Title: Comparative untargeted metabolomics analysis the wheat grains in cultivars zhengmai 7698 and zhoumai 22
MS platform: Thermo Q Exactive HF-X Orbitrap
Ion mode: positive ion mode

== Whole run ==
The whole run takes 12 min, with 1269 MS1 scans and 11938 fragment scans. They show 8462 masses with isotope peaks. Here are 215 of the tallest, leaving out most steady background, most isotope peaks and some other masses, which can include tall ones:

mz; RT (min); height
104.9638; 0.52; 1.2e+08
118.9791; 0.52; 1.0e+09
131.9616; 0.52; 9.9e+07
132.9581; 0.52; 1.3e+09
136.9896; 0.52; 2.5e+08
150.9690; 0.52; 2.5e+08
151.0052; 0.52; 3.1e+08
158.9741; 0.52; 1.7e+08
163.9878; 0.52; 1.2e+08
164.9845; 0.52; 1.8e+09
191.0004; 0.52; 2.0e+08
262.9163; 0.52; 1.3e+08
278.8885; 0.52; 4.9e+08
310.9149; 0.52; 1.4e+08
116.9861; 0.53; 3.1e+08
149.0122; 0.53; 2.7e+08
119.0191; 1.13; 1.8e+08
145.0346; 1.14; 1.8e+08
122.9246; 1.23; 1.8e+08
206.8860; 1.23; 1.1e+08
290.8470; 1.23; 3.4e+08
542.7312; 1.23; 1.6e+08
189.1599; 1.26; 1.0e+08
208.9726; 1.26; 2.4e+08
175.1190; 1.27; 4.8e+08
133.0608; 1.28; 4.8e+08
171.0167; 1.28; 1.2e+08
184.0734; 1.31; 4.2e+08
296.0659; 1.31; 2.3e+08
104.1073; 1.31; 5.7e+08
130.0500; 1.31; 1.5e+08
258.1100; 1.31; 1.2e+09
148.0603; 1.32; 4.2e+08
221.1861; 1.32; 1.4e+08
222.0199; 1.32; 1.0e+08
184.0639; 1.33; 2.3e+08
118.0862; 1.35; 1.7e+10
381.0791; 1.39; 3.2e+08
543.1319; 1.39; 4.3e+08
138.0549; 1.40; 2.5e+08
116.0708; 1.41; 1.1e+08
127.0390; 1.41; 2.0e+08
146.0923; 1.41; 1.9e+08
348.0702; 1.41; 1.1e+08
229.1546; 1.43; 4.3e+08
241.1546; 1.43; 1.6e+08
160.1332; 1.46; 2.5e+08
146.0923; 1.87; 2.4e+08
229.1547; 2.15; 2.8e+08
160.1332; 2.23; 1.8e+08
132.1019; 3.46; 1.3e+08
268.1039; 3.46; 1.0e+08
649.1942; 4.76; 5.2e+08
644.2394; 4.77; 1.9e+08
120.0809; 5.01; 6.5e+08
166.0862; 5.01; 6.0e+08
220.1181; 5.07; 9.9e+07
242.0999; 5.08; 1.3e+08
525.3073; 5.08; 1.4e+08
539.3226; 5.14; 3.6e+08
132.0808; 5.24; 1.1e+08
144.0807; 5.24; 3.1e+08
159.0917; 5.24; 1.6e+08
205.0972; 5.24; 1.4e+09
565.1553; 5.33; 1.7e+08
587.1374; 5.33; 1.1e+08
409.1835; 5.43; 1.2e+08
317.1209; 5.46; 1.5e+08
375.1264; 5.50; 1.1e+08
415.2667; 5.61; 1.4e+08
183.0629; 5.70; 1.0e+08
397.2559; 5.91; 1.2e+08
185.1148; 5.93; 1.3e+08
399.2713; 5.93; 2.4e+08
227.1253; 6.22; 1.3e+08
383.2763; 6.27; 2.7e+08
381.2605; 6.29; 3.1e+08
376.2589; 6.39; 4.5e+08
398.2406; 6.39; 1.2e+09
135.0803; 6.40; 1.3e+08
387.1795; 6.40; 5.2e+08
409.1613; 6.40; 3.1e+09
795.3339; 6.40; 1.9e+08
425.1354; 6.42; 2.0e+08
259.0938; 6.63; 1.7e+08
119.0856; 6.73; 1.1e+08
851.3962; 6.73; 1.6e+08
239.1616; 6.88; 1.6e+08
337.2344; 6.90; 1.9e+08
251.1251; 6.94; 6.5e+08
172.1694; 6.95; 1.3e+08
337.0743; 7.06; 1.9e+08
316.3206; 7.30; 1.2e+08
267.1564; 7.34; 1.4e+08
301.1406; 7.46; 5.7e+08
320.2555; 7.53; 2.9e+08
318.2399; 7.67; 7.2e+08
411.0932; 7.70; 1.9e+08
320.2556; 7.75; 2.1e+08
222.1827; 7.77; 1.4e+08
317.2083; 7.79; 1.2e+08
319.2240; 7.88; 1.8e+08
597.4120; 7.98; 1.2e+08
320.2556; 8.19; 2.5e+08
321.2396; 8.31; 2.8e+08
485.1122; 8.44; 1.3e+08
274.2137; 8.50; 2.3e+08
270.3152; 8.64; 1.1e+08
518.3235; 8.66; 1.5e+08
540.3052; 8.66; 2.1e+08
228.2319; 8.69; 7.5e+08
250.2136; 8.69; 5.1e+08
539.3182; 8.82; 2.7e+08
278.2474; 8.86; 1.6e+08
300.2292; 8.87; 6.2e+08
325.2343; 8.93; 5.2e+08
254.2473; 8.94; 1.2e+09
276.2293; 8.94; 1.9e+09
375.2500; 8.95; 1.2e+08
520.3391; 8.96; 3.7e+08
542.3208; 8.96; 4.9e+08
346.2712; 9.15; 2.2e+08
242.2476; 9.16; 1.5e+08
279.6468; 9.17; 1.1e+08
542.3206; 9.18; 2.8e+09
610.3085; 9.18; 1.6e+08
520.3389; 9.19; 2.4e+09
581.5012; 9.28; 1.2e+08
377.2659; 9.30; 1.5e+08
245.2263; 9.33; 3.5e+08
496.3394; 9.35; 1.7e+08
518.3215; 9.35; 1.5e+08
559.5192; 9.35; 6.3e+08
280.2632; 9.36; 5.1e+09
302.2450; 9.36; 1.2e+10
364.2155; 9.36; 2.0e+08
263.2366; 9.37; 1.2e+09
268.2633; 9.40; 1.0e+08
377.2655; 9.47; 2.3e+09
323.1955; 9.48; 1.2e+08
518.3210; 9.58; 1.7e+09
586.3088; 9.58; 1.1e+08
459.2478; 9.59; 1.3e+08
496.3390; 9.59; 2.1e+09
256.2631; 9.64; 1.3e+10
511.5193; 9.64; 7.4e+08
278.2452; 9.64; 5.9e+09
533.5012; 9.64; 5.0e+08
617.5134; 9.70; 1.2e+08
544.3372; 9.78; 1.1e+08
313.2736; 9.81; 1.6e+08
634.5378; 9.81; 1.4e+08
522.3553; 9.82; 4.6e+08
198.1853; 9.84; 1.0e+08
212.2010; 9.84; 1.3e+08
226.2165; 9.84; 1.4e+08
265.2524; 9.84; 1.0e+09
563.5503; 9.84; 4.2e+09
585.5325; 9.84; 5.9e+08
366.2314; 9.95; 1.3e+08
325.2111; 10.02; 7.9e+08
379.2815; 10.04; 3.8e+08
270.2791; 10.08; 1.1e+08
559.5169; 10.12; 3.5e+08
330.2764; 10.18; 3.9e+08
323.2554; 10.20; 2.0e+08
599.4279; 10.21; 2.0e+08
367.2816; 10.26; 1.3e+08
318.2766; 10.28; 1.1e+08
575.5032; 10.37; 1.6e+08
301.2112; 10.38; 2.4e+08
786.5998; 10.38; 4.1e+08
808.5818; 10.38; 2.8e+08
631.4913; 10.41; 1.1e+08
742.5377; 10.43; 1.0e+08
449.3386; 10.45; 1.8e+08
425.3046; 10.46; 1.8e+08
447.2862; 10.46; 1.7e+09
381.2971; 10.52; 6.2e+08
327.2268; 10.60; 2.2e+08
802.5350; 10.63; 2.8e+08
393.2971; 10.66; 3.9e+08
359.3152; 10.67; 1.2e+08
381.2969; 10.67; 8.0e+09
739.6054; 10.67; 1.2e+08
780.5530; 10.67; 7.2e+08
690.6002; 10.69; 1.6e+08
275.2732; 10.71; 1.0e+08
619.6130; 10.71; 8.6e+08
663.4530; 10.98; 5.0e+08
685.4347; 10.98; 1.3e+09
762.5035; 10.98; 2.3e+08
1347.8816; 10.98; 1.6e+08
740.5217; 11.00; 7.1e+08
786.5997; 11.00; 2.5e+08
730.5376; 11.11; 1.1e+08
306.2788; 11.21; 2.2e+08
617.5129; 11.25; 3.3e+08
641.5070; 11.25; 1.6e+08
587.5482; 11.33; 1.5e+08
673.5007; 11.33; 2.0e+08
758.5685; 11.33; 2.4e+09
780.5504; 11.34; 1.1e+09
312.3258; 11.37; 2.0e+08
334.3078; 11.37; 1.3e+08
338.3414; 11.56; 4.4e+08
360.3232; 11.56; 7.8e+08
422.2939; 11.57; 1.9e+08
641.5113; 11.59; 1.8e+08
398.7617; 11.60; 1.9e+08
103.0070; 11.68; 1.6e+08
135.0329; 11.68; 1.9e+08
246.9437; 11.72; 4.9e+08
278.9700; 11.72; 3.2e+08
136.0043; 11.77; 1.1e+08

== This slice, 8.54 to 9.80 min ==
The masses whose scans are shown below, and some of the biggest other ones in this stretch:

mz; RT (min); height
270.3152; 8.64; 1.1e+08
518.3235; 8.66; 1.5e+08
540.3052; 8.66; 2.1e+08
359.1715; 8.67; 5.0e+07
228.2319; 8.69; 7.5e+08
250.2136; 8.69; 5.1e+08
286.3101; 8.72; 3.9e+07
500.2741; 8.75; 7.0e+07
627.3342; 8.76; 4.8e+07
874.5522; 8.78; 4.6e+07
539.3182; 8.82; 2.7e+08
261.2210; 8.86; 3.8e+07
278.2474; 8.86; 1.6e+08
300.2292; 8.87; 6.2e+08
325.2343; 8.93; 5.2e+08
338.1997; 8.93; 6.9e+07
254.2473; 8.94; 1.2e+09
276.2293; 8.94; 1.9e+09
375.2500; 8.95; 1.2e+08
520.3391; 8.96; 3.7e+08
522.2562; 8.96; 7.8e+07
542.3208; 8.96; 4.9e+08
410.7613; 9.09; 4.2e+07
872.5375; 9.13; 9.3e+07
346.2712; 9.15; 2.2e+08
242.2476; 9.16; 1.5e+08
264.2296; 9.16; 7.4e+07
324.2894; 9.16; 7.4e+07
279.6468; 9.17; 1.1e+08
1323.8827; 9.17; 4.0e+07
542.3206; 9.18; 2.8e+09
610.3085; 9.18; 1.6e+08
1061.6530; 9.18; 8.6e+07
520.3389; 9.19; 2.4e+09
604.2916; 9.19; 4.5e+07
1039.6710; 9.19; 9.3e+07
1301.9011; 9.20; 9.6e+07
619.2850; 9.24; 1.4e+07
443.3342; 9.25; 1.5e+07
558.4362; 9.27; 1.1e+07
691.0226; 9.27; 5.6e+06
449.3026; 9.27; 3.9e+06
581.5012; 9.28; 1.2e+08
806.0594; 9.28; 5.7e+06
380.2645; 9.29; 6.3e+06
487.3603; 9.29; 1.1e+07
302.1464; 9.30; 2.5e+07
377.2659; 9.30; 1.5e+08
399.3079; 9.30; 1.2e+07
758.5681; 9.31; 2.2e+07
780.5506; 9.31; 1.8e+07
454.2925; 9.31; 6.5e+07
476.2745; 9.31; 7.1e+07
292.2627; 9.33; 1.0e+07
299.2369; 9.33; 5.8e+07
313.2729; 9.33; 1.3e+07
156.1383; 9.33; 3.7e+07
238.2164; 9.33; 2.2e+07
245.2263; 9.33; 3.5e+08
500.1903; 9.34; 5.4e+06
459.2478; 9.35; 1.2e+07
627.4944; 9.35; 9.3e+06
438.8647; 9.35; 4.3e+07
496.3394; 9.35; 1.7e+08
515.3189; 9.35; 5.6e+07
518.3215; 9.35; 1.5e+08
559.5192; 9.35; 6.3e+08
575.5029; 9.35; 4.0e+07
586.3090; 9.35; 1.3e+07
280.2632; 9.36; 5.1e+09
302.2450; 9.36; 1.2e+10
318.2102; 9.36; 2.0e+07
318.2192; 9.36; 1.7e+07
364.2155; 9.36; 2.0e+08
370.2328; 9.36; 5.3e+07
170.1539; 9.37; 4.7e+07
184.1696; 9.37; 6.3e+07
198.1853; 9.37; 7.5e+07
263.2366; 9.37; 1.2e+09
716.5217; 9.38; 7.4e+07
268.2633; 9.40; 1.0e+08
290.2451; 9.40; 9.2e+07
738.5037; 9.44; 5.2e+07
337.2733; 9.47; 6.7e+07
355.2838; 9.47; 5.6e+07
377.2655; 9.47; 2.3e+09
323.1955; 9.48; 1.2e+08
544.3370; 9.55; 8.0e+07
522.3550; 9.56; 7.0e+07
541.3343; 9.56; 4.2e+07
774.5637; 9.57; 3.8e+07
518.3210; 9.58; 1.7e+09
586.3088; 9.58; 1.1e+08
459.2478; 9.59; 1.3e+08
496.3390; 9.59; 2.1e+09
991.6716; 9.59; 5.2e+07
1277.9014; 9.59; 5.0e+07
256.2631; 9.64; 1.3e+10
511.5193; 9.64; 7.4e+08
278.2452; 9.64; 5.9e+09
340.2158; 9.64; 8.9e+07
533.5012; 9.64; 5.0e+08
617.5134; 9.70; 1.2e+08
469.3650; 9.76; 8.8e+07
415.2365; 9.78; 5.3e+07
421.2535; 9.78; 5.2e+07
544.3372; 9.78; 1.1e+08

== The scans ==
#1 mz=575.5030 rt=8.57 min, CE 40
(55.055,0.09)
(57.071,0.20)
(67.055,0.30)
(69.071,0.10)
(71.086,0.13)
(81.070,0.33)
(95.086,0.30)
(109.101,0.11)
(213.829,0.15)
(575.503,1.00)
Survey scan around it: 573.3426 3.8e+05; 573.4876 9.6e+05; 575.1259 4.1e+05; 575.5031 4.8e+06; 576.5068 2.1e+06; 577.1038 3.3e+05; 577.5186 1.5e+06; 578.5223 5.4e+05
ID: Composition C37H67O4+; not identified further.
Annotated peaks: m/z 55.055 C4H7+; m/z 57.071 C4H9+; m/z 67.055 C5H7+; m/z 69.071 C5H9+; m/z 71.086 C5H11+; m/z 81.070 C6H9+; m/z 95.086 C7H11+; m/z 109.101 C8H13+; m/z 575.503 precursor

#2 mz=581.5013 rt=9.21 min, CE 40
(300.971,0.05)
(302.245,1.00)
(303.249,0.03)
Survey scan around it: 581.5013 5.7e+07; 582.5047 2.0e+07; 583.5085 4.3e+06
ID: Tentative composition C36H66N2NaO2+.
Annotated peaks: m/z 302.245 C18H33NNaO+

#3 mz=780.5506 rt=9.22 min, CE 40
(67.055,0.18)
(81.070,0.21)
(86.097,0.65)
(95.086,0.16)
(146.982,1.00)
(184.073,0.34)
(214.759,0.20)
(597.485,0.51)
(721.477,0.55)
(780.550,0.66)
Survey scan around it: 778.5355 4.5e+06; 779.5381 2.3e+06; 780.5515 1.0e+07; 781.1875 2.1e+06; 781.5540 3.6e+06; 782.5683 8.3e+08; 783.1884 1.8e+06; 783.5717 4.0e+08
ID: C42H80NNaO8P+; most likely C42H80NO8P as [M+Na]+. No structure assigned.
Annotated peaks: m/z 67.055 C5H7+; m/z 81.070 C6H9+; m/z 86.097 C5H12N+; m/z 95.086 C7H11+; m/z 146.982 C2H5NaO4P+; m/z 721.477 C39H71NaO8P+ loss of C3H9N; m/z 780.550 precursor

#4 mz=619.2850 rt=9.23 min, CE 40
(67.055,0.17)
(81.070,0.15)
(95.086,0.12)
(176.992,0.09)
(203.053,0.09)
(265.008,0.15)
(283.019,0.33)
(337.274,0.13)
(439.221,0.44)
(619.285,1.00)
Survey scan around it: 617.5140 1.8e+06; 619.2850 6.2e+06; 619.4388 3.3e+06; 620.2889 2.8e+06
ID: A weak lead: LPI 18:2, C27H49O12P, [M+Na]+.
Annotated peaks: m/z 67.055 C5H7+; m/z 81.070 C6H9+; m/z 95.086 C7H11+; m/z 176.992 C3H7NaO5P+; m/z 203.053 C6H12NaO6+; m/z 265.008 C6H11NaO8P+; m/z 283.019 C6H13NaO9P+; m/z 439.221 C21H37NaO6P+; m/z 619.285 precursor

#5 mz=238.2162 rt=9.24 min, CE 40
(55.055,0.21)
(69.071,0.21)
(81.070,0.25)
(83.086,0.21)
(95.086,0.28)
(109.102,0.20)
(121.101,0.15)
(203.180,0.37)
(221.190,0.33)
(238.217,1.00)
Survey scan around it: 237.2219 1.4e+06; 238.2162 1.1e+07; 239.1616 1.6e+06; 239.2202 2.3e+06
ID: Composition C15H28NO+; not identified further.
Annotated peaks: m/z 55.055 C4H7+; m/z 69.071 C5H9+; m/z 81.070 C6H9+; m/z 83.086 C6H11+; m/z 95.086 C7H11+; m/z 109.102 C8H13+; m/z 121.101 C9H13+; m/z 203.180 C15H23+ loss of H2O + NH3; m/z 221.190 C15H25O+ loss of NH3; m/z 238.217 precursor

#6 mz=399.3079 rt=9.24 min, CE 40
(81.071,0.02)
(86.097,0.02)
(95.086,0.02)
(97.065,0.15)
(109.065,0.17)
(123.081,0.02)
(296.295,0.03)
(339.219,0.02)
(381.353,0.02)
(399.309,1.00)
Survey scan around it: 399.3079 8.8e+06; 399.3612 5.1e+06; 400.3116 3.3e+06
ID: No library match. Formula: undetermined. Low-mass fragments fit 109.065 C7H9O+, 97.065 C6H9O+, 95.086 C7H11+, 86.097 C5H12N+, 81.071 C6H9+.

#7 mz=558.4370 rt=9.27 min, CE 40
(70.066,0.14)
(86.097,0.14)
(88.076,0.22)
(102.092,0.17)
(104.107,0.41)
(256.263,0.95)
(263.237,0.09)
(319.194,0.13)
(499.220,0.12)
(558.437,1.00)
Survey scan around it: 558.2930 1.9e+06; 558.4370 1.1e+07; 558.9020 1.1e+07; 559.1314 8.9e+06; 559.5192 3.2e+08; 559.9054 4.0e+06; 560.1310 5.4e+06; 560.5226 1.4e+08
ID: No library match. Tentative formulas, best first: C31H60NO7+ 0.81. Assuming C31H60NO7+: assigned ions: 263.237 C18H31O+, 256.263 C16H34NO+, 104.107 C5H14NO+, 102.092 C5H12NO+, 88.076 C4H10NO+, 86.097 C5H12N+, 70.066 C4H8N+. The spectrum may be mixed.

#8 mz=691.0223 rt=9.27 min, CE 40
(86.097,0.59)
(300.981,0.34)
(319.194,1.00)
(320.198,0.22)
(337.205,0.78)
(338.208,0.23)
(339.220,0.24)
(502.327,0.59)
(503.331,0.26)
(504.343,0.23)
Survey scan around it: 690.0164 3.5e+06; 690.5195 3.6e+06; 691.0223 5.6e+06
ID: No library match. Formula: undetermined. Low-mass fragments fit 86.097 C5H12N+.

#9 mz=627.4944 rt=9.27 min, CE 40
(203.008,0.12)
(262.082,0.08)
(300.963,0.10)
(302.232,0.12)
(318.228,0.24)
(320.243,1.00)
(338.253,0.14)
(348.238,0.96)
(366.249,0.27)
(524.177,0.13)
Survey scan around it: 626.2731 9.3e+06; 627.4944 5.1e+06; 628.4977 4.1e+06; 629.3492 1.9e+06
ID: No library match. Tentative formulas, best first: C35H67N2O7+ 0.50. Assuming C35H67N2O7+: fragments: 366.249 C17H36NO7+, 348.238 C17H34NO6+, 338.253 C16H36NO6+, 320.243 C16H34NO5+, 318.228 C16H32NO5+, 302.232 C16H32NO4+.

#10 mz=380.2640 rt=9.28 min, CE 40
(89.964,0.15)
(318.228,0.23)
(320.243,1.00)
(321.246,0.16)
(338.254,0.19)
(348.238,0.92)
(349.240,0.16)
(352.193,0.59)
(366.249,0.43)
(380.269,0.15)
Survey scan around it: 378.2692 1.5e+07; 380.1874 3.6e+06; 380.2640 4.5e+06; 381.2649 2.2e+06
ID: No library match. Formula: undetermined. Mass differences fit CH4O to 348.238, C2H2O to 338.254, C2H4O2 to 320.243.

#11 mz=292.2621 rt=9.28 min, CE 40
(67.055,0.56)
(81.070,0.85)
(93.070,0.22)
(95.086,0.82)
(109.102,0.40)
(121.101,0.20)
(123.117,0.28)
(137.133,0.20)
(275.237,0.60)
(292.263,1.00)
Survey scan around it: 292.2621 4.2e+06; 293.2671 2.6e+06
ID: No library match. Formula: undetermined. Mass differences fit NH3 to 275.237. Low-mass fragments fit 137.133 C10H17+, 123.117 C9H15+, 121.101 C9H13+, 109.102 C8H13+, 95.086 C7H11+, 93.070 C7H9+, 81.070 C6H9+, 67.055 C5H7+.

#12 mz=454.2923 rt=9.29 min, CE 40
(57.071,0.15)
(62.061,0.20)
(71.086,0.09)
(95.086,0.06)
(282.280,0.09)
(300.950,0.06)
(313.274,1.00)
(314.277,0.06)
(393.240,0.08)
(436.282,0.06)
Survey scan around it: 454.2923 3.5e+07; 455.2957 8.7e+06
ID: [M+H]+ of LPE 16:0, C21H44NO7P (rule-based lipid annotation).
Annotated peaks: m/z 57.071 C4H9+; m/z 62.061 C2H8NO+; m/z 71.086 C5H11+; m/z 95.086 C7H11+; m/z 282.280 C18H36NO+; m/z 313.274 C19H37O3+; m/z 393.240 C19H38O6P+ loss of C2H7NO; m/z 436.282 C21H43NO6P+ loss of H2O

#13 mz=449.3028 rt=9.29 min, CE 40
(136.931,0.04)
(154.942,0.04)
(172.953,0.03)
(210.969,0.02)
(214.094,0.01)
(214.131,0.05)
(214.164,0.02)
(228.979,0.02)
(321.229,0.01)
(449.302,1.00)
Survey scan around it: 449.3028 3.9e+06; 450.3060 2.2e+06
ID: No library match. Formula: undetermined.

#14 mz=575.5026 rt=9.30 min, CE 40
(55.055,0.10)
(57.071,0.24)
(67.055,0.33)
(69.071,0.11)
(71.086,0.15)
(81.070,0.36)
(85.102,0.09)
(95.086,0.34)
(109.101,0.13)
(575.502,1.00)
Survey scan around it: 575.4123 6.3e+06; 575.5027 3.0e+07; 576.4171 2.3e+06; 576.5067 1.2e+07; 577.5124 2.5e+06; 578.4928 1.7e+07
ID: C37H67O4+; most likely C37H68O5 as [M+H-H2O]+. No structure assigned.
Annotated peaks: m/z 55.055 C4H7+; m/z 57.071 C4H9+; m/z 67.055 C5H7+; m/z 69.071 C5H9+; m/z 71.086 C5H11+; m/z 81.070 C6H9+; m/z 85.102 C6H13+; m/z 95.086 C7H11+; m/z 109.101 C8H13+; m/z 575.502 precursor

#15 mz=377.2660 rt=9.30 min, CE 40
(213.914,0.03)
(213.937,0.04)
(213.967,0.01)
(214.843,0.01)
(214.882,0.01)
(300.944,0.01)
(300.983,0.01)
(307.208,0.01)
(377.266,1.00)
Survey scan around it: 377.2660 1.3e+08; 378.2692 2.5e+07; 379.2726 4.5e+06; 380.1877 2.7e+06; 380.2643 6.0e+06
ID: Composition C21H38NaO4+; not identified further. This ion alone may not settle the call.

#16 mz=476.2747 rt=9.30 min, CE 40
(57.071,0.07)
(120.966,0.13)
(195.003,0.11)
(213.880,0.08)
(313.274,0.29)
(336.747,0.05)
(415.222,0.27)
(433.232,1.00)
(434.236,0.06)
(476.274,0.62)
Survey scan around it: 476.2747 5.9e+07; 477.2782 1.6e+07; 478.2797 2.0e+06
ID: Appears at about the same time as scan 12, and together they fit one molecule, C21H44NO7P, as [M+H]+ there and [M+Na]+ here. Lipid LPE 16:0 (C21H44NO7P, [M+Na]+), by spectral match.
Annotated peaks: m/z 57.071 C4H9+; m/z 195.003 C3H9NaO6P+; m/z 313.274 C19H37O3+; m/z 415.222 C19H37NaO6P+ loss of C2H7NO; m/z 433.232 C19H39NaO7P+ loss of C2H5N; m/z 476.274 precursor

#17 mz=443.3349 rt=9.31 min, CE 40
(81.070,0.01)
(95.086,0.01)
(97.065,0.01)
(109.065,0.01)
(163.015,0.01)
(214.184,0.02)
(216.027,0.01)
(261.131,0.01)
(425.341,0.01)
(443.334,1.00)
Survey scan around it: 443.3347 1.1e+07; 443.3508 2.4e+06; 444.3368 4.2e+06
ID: Tentative composition C23H48NaO6+.
Annotated peaks: m/z 81.070 C6H9+; m/z 95.086 C7H11+; m/z 97.065 C6H9O+; m/z 109.065 C7H9O+; m/z 261.131 C10H22NaO6+; m/z 443.334 precursor

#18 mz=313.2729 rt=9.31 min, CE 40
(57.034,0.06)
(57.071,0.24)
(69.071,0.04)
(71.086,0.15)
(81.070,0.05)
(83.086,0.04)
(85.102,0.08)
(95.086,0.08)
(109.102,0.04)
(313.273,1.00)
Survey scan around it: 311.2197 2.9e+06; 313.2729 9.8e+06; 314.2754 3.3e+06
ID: Comes out with scan 12, which has this ion among its fragments, so it may be a piece formed before the scan. From this scan alone: Composition C19H37O3+; not identified further. Possibly formed in the source.
Annotated peaks: m/z 57.034 C3H5O+; m/z 57.071 C4H9+; m/z 69.071 C5H9+; m/z 71.086 C5H11+; m/z 81.070 C6H9+; m/z 83.086 C6H11+; m/z 85.102 C6H13+; m/z 95.086 C7H11+; m/z 109.102 C8H13+; m/z 313.273 precursor

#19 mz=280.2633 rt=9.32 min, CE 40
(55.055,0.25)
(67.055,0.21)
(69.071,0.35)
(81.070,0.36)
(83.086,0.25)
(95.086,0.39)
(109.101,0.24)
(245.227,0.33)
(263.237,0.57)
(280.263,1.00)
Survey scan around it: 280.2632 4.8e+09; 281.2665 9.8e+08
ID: Composition C18H34NO+; not identified further.
Annotated peaks: m/z 55.055 C4H7+; m/z 67.055 C5H7+; m/z 69.071 C5H9+; m/z 81.070 C6H9+; m/z 83.086 C6H11+; m/z 95.086 C7H11+; m/z 109.101 C8H13+; m/z 245.227 C18H29+ loss of H2O + NH3; m/z 263.237 C18H31O+ loss of NH3; m/z 280.263 precursor

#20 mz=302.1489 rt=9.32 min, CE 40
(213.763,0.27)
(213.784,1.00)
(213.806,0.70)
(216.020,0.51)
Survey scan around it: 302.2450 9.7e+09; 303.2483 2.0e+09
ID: Composition C12H26NNaO4P+; not identified further. Possibly formed in the source. The spectrum may be mixed.

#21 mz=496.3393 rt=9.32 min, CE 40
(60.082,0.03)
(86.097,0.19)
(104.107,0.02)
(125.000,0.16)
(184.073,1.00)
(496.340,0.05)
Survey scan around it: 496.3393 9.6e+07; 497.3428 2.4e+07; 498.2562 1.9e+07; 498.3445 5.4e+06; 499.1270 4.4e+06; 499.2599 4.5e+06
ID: Level 3: LPC 16:0 | C24H50NO7P | [M+H]+. Branching and the place of the chain on the backbone are not determined.
Annotated peaks: m/z 86.097 C5H12N+; m/z 125.000 C2H6O4P+; m/z 184.073 C5H15NO4P+; m/z 496.340 precursor

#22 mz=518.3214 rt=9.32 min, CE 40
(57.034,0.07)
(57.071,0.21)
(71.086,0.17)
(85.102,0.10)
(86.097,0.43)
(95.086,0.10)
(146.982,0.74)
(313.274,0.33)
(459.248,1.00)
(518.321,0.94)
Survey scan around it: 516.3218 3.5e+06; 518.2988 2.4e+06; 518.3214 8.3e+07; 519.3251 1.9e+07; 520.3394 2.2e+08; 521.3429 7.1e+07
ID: Appears at about the same time as scan 21, and the two masses fit one molecule, C24H50NO7P, as [M+H]+ there and [M+Na]+ here. So this ion is probably C24H50NNaO7P+.
Annotated peaks: m/z 57.034 C3H5O+; m/z 57.071 C4H9+; m/z 71.086 C5H11+; m/z 85.102 C6H13+; m/z 86.097 C5H12N+; m/z 95.086 C7H11+; m/z 146.982 C2H5NaO4P+; m/z 313.274 C19H37O3+; m/z 459.248 C21H41NaO7P+ loss of C3H9N; m/z 518.321 precursor

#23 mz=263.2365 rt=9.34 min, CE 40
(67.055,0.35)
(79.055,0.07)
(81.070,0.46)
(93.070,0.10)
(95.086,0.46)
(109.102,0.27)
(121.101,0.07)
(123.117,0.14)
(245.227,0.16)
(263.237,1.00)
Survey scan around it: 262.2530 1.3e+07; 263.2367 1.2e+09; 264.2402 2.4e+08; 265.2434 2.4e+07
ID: Comes out with scan 19, and the two masses fit one molecule, C18H33NO, as [M+H]+ there and [M+H-NH3]+ here. That would make the ion C18H31O+.
Annotated peaks: m/z 67.055 C5H7+; m/z 79.055 C6H7+; m/z 81.070 C6H9+; m/z 93.070 C7H9+; m/z 95.086 C7H11+; m/z 109.102 C8H13+; m/z 121.101 C9H13+; m/z 123.117 C9H15+; m/z 245.227 C18H29+ loss of H2O; m/z 263.237 precursor

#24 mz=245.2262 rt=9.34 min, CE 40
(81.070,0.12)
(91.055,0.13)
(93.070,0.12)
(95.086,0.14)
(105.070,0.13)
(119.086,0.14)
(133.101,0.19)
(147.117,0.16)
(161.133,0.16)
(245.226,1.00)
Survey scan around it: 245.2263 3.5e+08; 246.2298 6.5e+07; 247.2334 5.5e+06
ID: Appears at about the same time as scan 19, whose fragments include this mass, so it may be a piece formed before the scan. From this scan alone: Composition C18H29+; not identified further.
Annotated peaks: m/z 81.070 C6H9+; m/z 91.055 C7H7+; m/z 93.070 C7H9+; m/z 95.086 C7H11+; m/z 105.070 C8H9+; m/z 119.086 C9H11+; m/z 133.101 C10H13+; m/z 147.117 C11H15+ loss of C7H14; m/z 161.133 C12H17+ loss of C6H12; m/z 245.226 precursor

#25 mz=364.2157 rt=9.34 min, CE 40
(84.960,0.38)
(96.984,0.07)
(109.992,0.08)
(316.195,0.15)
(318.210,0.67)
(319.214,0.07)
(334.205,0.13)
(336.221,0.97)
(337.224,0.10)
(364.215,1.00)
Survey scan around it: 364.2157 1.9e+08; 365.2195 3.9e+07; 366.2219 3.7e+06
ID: Reads as calcium adduct ion (CaC16H37N2O2Cl+).

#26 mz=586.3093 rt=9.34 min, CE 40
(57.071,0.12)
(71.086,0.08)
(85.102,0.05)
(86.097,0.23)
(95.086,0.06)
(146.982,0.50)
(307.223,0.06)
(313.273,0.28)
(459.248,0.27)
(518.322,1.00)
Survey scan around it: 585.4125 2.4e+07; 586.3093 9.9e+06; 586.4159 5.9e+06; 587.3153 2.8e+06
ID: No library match. Formula: undetermined. Low-mass fragments fit 95.086 C7H11+, 86.097 C5H12N+, 85.102 C6H13+, 71.086 C5H11+, 57.071 C4H9+.

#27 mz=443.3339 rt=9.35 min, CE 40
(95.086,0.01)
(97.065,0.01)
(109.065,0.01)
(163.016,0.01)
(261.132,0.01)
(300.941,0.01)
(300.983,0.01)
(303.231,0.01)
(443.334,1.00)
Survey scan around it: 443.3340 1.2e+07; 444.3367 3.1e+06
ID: Tentative composition C29H45O3+. What was isolated is the M+2 isotope of that ion.

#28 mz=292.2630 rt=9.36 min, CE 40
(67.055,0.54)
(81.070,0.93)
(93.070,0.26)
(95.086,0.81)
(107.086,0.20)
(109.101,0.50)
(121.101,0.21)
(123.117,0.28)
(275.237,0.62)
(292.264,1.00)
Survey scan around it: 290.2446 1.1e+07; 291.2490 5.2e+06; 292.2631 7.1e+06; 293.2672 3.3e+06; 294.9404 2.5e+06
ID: Composition C19H34NO+; not identified further.
Annotated peaks: m/z 67.055 C5H7+; m/z 81.070 C6H9+; m/z 93.070 C7H9+; m/z 95.086 C7H11+; m/z 107.086 C8H11+; m/z 109.101 C8H13+; m/z 121.101 C9H13+; m/z 123.117 C9H15+; m/z 275.237 C19H31O+ loss of NH3; m/z 292.264 precursor

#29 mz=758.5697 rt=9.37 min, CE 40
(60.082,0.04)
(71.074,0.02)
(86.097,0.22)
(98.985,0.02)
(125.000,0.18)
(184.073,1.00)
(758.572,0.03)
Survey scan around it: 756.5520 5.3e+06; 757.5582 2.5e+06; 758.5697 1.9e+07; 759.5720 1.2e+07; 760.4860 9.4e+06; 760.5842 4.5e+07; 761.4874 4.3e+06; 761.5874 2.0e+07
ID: Lipid: PC 34:2 (C42H80NO8P, [M+H]+).
Annotated peaks: m/z 86.097 C5H12N+; m/z 125.000 C2H6O4P+; m/z 184.073 C5H15NO4P+; m/z 758.572 precursor

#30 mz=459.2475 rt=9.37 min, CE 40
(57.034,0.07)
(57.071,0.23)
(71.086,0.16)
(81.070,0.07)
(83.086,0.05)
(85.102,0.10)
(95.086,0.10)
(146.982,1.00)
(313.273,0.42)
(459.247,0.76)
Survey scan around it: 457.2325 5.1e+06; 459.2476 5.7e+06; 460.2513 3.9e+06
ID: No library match. Formula: undetermined. Low-mass fragments fit 95.086 C7H11+, 85.102 C6H13+, 83.086 C6H11+, 81.070 C6H9+, 71.086 C5H11+, 57.071 C4H9+, 57.034 C3H5O+.

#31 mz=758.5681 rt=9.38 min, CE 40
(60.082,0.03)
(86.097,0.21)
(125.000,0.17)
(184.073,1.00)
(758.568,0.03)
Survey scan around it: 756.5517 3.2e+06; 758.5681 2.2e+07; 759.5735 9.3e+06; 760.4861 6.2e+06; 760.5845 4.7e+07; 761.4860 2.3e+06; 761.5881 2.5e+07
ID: PC 34:2, C42H80NO8P, [M+H]+; phosphatidylcholine by its class-specific fragments.
Annotated peaks: m/z 86.097 C5H12N+; m/z 125.000 C2H6O4P+; m/z 184.073 C5H15NO4P+; m/z 758.568 precursor

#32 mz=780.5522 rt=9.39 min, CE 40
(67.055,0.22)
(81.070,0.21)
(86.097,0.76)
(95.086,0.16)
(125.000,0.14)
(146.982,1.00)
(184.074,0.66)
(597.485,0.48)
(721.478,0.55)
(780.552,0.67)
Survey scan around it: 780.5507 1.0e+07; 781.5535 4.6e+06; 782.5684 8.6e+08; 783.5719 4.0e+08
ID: Lipid PC 34:2 (C42H80NO8P, [M+Na]+); chains and positions are not fixed. This ion alone may not settle the call.
Annotated peaks: m/z 67.055 C5H7+; m/z 81.070 C6H9+; m/z 86.097 C5H12N+; m/z 95.086 C7H11+; m/z 146.982 C2H5NaO4P+; m/z 721.478 C39H71NaO8P+ loss of C3H9N; m/z 780.552 precursor

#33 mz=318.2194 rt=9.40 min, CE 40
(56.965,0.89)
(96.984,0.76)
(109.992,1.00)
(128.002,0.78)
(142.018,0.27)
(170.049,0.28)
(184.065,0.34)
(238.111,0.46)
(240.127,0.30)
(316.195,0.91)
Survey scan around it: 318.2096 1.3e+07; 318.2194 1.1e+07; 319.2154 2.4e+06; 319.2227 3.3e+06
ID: Elutes with scan 19, and together they fit one molecule, C18H33NO, as [M+H]+ there and [M+K]+ here. From this scan alone: Reads as calcium adduct ion (CaC14H34N2O3+). The spectrum may be mixed.

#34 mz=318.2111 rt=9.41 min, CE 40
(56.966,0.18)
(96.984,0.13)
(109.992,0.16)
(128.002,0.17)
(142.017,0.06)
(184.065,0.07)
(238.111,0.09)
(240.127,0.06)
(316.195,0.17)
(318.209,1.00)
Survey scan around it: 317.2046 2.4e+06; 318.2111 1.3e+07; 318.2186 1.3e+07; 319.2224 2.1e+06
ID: Reads as calcium adduct ion (CaC18H32NO+).

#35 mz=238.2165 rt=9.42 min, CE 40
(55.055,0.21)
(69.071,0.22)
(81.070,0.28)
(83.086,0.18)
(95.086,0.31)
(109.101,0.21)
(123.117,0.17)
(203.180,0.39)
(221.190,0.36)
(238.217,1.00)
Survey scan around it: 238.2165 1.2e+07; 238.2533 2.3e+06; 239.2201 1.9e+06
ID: Composition C15H28NO+; not identified further.
Annotated peaks: m/z 55.055 C4H7+; m/z 69.071 C5H9+; m/z 81.070 C6H9+; m/z 83.086 C6H11+; m/z 95.086 C7H11+; m/z 109.101 C8H13+; m/z 123.117 C9H15+; m/z 203.180 C15H23+ loss of H2O + NH3; m/z 221.190 C15H25O+ loss of NH3; m/z 238.217 precursor

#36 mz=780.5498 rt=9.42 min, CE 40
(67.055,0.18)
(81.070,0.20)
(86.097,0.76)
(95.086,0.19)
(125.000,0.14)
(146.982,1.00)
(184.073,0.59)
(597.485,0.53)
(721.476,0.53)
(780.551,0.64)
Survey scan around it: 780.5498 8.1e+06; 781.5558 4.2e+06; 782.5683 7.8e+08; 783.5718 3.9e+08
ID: C42H80NNaO8P+; most likely C42H80NO8P as [M+Na]+. No structure assigned.
Annotated peaks: m/z 67.055 C5H7+; m/z 81.070 C6H9+; m/z 86.097 C5H12N+; m/z 95.086 C7H11+; m/z 146.982 C2H5NaO4P+; m/z 721.476 C39H71NaO8P+ loss of C3H9N; m/z 780.551 precursor

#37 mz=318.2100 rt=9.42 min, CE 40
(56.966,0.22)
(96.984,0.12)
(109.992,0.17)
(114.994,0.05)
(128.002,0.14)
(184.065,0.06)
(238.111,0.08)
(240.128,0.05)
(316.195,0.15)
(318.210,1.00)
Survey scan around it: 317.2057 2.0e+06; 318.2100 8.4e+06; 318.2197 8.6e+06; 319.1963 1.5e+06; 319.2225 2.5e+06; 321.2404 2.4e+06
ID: Reads as calcium adduct ion (CaC18H32NO+). The spectrum may be mixed.

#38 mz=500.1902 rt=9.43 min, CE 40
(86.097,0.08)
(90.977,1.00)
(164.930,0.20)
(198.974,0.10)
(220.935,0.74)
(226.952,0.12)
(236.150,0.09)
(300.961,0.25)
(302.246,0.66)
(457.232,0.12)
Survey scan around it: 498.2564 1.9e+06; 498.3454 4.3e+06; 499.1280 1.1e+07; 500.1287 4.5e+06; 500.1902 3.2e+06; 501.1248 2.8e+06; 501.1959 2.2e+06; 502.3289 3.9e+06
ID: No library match. Formula: undetermined. Low-mass fragments fit 86.097 C5H12N+. The spectrum may be mixed.

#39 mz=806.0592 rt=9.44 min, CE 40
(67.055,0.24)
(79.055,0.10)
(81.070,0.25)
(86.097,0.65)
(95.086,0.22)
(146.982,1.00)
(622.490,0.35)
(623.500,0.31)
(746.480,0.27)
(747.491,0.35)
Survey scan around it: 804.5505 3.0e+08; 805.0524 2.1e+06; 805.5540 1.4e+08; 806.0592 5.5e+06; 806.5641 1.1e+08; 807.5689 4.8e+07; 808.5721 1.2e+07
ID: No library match. Formula: undetermined. Low-mass fragments fit 95.086 C7H11+, 86.097 C5H12N+, 81.070 C6H9+, 79.055 C6H7+, 67.055 C5H7+. The spectrum may be mixed.

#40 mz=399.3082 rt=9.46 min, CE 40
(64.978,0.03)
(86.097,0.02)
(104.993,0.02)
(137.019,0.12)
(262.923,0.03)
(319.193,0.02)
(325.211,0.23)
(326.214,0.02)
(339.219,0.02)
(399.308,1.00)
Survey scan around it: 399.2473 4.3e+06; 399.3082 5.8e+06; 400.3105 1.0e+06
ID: Tentative composition C27H41O2+. What was isolated is the M+2 isotope of that ion.

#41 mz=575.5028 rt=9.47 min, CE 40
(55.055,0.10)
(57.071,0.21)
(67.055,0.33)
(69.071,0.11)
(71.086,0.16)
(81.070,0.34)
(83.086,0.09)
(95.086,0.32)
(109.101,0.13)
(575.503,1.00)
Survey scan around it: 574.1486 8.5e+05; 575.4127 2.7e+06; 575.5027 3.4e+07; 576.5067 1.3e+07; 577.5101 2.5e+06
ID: C37H67O4+; most likely C37H68O5 as [M+H-H2O]+. No structure assigned.
Annotated peaks: m/z 55.055 C4H7+; m/z 57.071 C4H9+; m/z 67.055 C5H7+; m/z 69.071 C5H9+; m/z 71.086 C5H11+; m/z 81.070 C6H9+; m/z 83.086 C6H11+; m/z 95.086 C7H11+; m/z 109.101 C8H13+; m/z 575.503 precursor

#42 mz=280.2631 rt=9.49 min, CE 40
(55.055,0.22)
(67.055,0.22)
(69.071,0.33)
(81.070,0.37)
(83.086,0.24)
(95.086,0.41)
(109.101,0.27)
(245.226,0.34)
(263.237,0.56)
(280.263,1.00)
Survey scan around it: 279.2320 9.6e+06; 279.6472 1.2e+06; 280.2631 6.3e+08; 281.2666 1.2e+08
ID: Composition C18H34NO+; not identified further.
Annotated peaks: m/z 55.055 C4H7+; m/z 67.055 C5H7+; m/z 69.071 C5H9+; m/z 81.070 C6H9+; m/z 83.086 C6H11+; m/z 95.086 C7H11+; m/z 109.101 C8H13+; m/z 245.226 C18H29+ loss of H2O + NH3; m/z 263.237 C18H31O+ loss of NH3; m/z 280.263 precursor

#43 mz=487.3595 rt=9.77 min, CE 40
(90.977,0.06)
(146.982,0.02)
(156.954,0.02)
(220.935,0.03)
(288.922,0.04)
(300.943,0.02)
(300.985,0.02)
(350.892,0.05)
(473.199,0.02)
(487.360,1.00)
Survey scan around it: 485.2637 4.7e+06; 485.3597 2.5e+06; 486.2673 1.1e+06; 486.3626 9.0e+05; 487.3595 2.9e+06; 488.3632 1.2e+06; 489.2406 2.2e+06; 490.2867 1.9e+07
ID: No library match. Formula: undetermined.

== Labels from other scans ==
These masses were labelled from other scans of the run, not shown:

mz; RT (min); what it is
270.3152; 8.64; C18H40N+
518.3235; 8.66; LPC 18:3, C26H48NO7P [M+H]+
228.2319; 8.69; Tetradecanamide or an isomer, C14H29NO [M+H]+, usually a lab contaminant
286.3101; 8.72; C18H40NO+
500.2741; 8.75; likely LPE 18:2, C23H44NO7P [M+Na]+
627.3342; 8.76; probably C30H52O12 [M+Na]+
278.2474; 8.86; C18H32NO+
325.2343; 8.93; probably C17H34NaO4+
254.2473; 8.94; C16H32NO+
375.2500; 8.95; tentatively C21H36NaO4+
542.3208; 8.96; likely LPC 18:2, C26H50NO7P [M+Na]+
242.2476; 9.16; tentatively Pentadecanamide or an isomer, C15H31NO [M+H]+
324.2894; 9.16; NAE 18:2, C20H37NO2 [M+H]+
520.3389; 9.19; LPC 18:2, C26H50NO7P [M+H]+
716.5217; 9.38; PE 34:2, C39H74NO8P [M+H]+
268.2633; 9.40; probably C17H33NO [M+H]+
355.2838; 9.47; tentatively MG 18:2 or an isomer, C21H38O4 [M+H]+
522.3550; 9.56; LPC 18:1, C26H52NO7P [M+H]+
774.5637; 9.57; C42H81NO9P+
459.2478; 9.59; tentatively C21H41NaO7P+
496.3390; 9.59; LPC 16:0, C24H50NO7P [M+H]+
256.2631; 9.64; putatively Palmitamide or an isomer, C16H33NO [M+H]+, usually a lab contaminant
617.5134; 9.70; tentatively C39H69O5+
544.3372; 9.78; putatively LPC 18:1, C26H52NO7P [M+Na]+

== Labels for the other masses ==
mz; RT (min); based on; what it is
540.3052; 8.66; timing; probably [M+Na]+ of the molecule that gives 518.3235 (LPC 18:3)
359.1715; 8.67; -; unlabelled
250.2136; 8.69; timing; probably [M+Na]+ of the molecule that gives 228.2319 (Tetradecanamide or an isomer), usually a lab contaminant
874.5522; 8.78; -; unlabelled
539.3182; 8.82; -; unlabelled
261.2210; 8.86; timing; probably [M+H-NH3]+ of the molecule that gives 278.2474 (C18H31NO)
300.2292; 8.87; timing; probably [M+Na]+ of the molecule that gives 278.2474 (C18H31NO)
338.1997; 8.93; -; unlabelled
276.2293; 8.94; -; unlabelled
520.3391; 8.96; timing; probably [M+H]+ of the molecule that gives 542.3208 (likely LPC 18:2)
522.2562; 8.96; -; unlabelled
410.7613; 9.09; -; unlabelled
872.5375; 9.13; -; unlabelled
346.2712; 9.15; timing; probably [M+Na]+ of the molecule that gives 324.2894 (NAE 18:2)
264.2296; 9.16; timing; probably [M+Na]+ of the molecule that gives 242.2476 (tentatively Pentadecanamide or an isomer)
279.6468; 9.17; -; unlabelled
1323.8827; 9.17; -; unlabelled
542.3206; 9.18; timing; probably [M+Na]+ of the molecule that gives 520.3389 (LPC 18:2)
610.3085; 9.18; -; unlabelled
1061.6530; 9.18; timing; probably [2M+Na]+ of the molecule that gives 520.3389 (LPC 18:2)
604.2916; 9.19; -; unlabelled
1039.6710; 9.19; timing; probably [2M+H]+ of the molecule that gives 520.3389 (LPC 18:2)
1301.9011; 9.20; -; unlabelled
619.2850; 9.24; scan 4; tentatively LPI 18:2, C27H49O12P [M+Na]+
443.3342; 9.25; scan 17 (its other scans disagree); tentatively C23H48NaO6+
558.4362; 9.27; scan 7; unlabelled
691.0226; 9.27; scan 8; unlabelled
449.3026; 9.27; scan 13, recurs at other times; unlabelled (perhaps background, or a peak's tail)
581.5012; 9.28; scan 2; tentatively C36H66N2NaO2+
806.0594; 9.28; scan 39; unlabelled
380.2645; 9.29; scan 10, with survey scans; probably an isotope peak of 377.2659
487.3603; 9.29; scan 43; unlabelled
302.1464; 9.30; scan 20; probably C12H26NNaO4P+ (the spectrum may be mixed)
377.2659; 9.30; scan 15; probably C21H38NaO4+
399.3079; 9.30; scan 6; unlabelled
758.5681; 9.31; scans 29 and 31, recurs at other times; PC 34:2, C42H80NO8P [M+H]+ (perhaps background, or a peak's tail)
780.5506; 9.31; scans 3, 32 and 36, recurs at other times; likely PC 34:2, C42H80NO8P [M+Na]+ (perhaps background, or a peak's tail)
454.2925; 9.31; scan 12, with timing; probably [M+H]+ of the molecule that gives 476.2745 (putatively LPE 16:0)
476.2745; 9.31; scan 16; putatively LPE 16:0, C21H44NO7P [M+Na]+
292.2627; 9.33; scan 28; C19H34NO+
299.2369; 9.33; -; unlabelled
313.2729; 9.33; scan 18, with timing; C19H37O3+, probably an in-source fragment of the molecule that gives 476.2745 (putatively LPE 16:0)
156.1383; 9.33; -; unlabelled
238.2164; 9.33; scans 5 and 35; C15H28NO+
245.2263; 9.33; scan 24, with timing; C18H29+, probably an in-source fragment of the molecule that gives 280.2632 (C18H33NO)
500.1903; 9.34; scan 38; unlabelled
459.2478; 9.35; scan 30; unlabelled
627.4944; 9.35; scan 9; unlabelled
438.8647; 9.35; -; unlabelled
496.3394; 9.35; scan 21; LPC 16:0, C24H50NO7P [M+H]+
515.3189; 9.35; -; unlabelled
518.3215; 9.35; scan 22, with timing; probably [M+Na]+ of the molecule that gives 496.3394 (LPC 16:0)
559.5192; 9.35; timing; probably [2M+H]+ of the molecule that gives 280.2632 (C18H33NO)
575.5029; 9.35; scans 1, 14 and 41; probably C37H68O5 [M+H-H2O]+
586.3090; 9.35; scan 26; unlabelled
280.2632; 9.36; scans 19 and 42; C18H34NO+, which with 302.2450, 318.2192, 559.5192, 263.2366 and 245.2263 fits [M+H]+ of C18H33NO
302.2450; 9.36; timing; probably [M+Na]+ of the molecule that gives 280.2632 (C18H33NO)
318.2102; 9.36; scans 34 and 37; probably a calcium adduct ion
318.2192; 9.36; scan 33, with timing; probably [M+K]+ of the molecule that gives 280.2632 (C18H33NO)
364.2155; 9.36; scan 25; probably a calcium adduct ion
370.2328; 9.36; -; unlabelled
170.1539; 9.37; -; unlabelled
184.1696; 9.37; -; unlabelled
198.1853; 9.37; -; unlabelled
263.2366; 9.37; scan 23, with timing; probably [M+H-NH3]+ of the molecule that gives 280.2632 (C18H33NO)
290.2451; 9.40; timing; probably [M+Na]+ of the molecule that gives 268.2633 (C17H33NO)
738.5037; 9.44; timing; probably [M+Na]+ of the molecule that gives 716.5217 (PE 34:2)
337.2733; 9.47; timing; probably [M+H-H2O]+ of the molecule that gives 355.2838 (tentatively MG 18:2 or an isomer)
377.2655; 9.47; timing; probably [M+Na]+ of the molecule that gives 355.2838 (tentatively MG 18:2 or an isomer)
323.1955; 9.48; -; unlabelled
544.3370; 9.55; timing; probably [M+Na]+ of the molecule that gives 522.3550 (LPC 18:1)
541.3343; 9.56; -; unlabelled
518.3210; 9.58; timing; probably [M+Na]+ of the molecule that gives 496.3390 (LPC 16:0)
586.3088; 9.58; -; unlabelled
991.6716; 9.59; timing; probably [2M+H]+ of the molecule that gives 496.3390 (LPC 16:0)
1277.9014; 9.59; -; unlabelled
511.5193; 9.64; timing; probably [2M+H]+ of the molecule that gives 256.2631 (putatively Palmitamide or an isomer), usually a lab contaminant
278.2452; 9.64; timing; probably [M+Na]+ of the molecule that gives 256.2631 (putatively Palmitamide or an isomer), usually a lab contaminant
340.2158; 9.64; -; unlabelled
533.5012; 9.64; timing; probably [2M+Na]+ of the molecule that gives 256.2631 (putatively Palmitamide or an isomer), usually a lab contaminant
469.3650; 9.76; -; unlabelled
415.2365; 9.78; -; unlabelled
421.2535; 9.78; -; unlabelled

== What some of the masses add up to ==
- At 8.66 min, 2 masses probably come from one molecule, LPC 18:3 (C26H48NO7P): 518.3235 [M+H]+ and 540.3052 [M+Na]+.
- At 8.69 min, 2 masses probably come from one molecule, Tetradecanamide or an isomer (C14H29NO), usually a lab contaminant: 228.2319 [M+H]+ and 250.2136 [M+Na]+.
- At 8.86 min, 3 masses probably come from one molecule, C18H31NO: 278.2474 [M+H]+, 300.2292 [M+Na]+ and 261.2210 [M+H-NH3]+.
- At 8.96 min, 2 masses probably come from one molecule, likely LPC 18:2 (C26H50NO7P): 542.3208 [M+Na]+ and 520.3391 [M+H]+.
- At 9.16 min, 2 masses probably come from one molecule, NAE 18:2 (C20H37NO2): 324.2894 [M+H]+ and 346.2712 [M+Na]+.
- At 9.16 min, 2 masses probably come from one molecule, tentatively Pentadecanamide or an isomer (C15H31NO): 242.2476 [M+H]+ and 264.2296 [M+Na]+.
- At 9.19 min, 4 masses probably come from one molecule, LPC 18:2 (C26H50NO7P): 520.3389 [M+H]+, 542.3206 [M+Na]+, 1039.6710 [2M+H]+ and 1061.6530 [2M+Na]+.
- At 9.31 min, 3 masses probably come from one molecule, putatively LPE 16:0 (C21H44NO7P): 476.2745 [M+Na]+, 454.2925 [M+H]+ and 313.2729 fragment.
- At 9.35 min, 2 masses probably come from one molecule, LPC 16:0 (C24H50NO7P): 496.3394 [M+H]+ and 518.3215 [M+Na]+.
- At 9.36 min, 6 masses probably come from one molecule, C18H33NO: 280.2632 [M+H]+, 302.2450 [M+Na]+, 318.2192 [M+K]+, 559.5192 [2M+H]+, 263.2366 [M+H-NH3]+ and 245.2263 fragment.
- At 9.38 min, 2 masses probably come from one molecule, PE 34:2 (C39H74NO8P): 716.5217 [M+H]+ and 738.5037 [M+Na]+.
- At 9.40 min, 2 masses probably come from one molecule, C17H33NO: 268.2633 [M+H]+ and 290.2451 [M+Na]+.
- At 9.47 min, 3 masses probably come from one molecule, tentatively MG 18:2 or an isomer (C21H38O4): 355.2838 [M+H]+, 377.2655 [M+Na]+ and 337.2733 [M+H-H2O]+.
- At 9.56 min, 2 masses probably come from one molecule, LPC 18:1 (C26H52NO7P): 522.3550 [M+H]+ and 544.3370 [M+Na]+.
- At 9.59 min, 3 masses probably come from one molecule, LPC 16:0 (C24H50NO7P): 496.3390 [M+H]+, 518.3210 [M+Na]+ and 991.6716 [2M+H]+.
- At 9.64 min, 4 masses probably come from one molecule, putatively Palmitamide or an isomer (C16H33NO), usually a lab contaminant: 256.2631 [M+H]+, 278.2452 [M+Na]+, 511.5193 [2M+H]+ and 533.5012 [2M+Na]+.